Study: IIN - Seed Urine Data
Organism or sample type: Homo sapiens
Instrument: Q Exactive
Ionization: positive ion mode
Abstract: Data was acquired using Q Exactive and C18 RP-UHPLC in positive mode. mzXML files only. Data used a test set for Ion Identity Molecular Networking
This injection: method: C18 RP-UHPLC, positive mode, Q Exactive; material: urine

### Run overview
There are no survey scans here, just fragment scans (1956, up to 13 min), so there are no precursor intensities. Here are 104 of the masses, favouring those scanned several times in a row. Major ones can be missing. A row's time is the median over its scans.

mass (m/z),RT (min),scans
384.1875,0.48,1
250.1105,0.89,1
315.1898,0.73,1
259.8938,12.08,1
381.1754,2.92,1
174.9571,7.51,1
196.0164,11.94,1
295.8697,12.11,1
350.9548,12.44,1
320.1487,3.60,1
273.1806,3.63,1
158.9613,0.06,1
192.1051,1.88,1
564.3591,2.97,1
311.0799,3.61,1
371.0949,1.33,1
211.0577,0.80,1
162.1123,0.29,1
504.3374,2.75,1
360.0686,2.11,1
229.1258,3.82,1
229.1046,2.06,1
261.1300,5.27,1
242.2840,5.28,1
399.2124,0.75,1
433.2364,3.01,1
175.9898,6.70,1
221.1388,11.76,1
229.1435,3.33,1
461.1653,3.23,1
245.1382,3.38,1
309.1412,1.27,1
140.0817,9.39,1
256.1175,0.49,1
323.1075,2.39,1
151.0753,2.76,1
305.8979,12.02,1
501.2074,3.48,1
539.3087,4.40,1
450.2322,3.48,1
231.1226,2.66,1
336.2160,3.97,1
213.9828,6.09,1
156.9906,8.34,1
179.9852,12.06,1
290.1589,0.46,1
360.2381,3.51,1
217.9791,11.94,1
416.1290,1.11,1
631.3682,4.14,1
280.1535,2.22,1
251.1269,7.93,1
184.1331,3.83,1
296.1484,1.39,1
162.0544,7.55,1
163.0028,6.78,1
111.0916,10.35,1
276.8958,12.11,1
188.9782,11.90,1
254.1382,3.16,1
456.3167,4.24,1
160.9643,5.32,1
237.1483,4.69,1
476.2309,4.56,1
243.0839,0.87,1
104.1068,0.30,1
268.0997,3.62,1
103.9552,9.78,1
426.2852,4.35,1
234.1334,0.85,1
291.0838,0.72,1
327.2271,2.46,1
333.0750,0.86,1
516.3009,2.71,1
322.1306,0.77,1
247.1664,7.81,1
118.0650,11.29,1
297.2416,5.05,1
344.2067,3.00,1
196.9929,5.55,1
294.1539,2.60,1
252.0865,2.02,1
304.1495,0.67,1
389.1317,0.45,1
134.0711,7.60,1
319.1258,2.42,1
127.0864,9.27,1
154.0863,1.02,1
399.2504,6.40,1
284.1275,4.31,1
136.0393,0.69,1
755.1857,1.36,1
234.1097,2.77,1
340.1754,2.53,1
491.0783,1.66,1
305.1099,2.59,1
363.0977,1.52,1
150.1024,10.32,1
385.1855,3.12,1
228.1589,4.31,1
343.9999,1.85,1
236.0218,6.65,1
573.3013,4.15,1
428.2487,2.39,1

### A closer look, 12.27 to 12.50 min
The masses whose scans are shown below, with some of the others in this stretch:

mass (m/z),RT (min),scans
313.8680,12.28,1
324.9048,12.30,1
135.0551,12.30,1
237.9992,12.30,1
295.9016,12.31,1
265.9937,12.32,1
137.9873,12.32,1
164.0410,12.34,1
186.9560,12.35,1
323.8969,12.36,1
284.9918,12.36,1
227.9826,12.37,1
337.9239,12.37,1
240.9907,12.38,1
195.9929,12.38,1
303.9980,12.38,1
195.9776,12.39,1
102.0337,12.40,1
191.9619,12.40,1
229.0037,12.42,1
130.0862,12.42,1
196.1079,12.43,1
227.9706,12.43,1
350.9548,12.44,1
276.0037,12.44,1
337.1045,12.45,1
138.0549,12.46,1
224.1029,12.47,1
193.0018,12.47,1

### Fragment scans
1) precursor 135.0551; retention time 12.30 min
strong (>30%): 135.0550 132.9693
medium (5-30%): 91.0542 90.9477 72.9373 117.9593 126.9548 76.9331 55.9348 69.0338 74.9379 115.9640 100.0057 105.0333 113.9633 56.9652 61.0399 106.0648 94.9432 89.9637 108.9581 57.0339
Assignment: Best ion formula, uncertain: C7H7N2O+. This spectrum alone may not be enough to confirm it.

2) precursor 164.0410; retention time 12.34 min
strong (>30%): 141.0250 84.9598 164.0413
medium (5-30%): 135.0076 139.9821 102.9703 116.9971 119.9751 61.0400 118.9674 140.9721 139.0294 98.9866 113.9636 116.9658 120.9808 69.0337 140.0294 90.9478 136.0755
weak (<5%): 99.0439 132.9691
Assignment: Not annotated.

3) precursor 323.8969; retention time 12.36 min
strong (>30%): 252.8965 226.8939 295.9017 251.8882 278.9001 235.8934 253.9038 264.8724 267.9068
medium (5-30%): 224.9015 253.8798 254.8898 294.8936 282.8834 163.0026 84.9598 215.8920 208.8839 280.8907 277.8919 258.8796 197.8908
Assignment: Reads as inorganic or metal-containing ion.

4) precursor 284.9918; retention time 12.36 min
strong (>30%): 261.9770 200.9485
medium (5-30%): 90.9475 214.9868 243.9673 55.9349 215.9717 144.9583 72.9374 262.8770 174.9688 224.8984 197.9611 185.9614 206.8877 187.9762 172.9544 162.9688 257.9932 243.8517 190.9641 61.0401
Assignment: Reads as inorganic or metal-containing ion.

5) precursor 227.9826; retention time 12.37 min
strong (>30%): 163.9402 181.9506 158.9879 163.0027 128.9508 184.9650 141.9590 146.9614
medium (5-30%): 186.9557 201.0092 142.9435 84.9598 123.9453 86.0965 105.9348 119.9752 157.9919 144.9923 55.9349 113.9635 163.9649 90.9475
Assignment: Reads as inorganic or metal-containing ion.

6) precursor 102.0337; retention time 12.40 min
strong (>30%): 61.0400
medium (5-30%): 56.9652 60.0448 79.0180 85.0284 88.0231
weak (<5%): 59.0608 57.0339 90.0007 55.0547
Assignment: Not annotated.

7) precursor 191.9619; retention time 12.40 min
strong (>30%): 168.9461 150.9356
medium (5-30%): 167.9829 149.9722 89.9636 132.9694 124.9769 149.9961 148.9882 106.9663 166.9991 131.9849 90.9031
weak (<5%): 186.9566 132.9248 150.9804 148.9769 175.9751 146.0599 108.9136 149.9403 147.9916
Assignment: Reads as inorganic or metal-containing ion.

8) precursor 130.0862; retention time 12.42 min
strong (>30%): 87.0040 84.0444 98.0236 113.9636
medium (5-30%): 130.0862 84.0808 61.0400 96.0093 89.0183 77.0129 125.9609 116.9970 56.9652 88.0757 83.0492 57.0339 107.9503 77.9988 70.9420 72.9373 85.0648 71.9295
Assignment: Ion C6H12NO2+, likely [M+H]+ of C6H11NO2; structure open. Some main peaks are unassigned, so the spectrum may be mixed.

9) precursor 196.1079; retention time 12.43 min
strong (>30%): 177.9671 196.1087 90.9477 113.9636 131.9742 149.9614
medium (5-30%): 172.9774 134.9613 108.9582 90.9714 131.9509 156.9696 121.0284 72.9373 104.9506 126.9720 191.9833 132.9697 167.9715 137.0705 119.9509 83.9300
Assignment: Not annotated.

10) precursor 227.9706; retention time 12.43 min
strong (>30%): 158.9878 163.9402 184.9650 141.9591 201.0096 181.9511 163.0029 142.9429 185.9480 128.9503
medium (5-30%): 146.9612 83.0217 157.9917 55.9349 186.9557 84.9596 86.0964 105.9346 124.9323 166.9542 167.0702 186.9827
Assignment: Reads as metal adduct ion.

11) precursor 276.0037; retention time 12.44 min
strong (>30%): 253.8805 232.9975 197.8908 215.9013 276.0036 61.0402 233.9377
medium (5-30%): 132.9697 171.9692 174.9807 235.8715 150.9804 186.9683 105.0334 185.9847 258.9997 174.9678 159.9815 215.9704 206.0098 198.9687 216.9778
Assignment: Reads as inorganic or metal-containing ion.

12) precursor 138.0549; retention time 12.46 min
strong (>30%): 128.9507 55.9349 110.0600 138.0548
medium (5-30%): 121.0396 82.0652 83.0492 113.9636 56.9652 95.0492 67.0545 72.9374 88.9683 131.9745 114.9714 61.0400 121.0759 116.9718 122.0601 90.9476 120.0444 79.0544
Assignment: Best ion formula, uncertain: C7H8NO2+. Some main peaks are unassigned, so the spectrum may be mixed.

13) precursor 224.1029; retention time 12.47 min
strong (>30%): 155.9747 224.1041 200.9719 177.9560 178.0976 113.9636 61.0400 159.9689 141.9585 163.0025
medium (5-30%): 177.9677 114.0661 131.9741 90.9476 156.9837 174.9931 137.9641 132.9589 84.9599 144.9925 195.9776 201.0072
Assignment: Best ion formula, uncertain: C10H14N3O3+. This spectrum alone may not be enough to confirm it. Some main peaks are unassigned, so the spectrum may be mixed.

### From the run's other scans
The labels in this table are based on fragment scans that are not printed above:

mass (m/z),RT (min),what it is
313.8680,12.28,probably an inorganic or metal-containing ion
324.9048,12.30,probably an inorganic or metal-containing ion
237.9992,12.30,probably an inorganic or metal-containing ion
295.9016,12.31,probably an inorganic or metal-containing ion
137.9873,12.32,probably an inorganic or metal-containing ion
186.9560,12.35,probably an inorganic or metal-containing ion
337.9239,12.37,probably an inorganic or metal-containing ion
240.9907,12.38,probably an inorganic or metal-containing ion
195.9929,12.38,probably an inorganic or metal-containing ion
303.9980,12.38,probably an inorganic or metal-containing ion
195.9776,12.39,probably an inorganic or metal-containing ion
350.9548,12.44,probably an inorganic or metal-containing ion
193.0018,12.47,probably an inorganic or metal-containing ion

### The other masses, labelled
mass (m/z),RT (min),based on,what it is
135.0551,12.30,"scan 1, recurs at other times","tentatively C7H7N2O+ (perhaps background, or a peak's tail)"
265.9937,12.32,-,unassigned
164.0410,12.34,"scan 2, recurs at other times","unassigned (perhaps background, or a peak's tail)"
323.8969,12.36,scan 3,probably an inorganic or metal-containing ion
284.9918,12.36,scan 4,probably an inorganic or metal-containing ion
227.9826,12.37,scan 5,probably an inorganic or metal-containing ion
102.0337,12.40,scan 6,unassigned
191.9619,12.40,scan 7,probably an inorganic or metal-containing ion
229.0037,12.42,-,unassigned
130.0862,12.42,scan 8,probably C6H11NO2 [M+H]+ (the spectrum may be mixed)
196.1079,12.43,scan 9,unassigned
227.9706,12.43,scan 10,probably a metal adduct ion
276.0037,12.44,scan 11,probably an inorganic or metal-containing ion
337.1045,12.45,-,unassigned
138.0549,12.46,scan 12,tentatively C7H8NO2+ (the spectrum may be mixed)
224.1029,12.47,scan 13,tentatively C10H14N3O3+ (the spectrum may be mixed)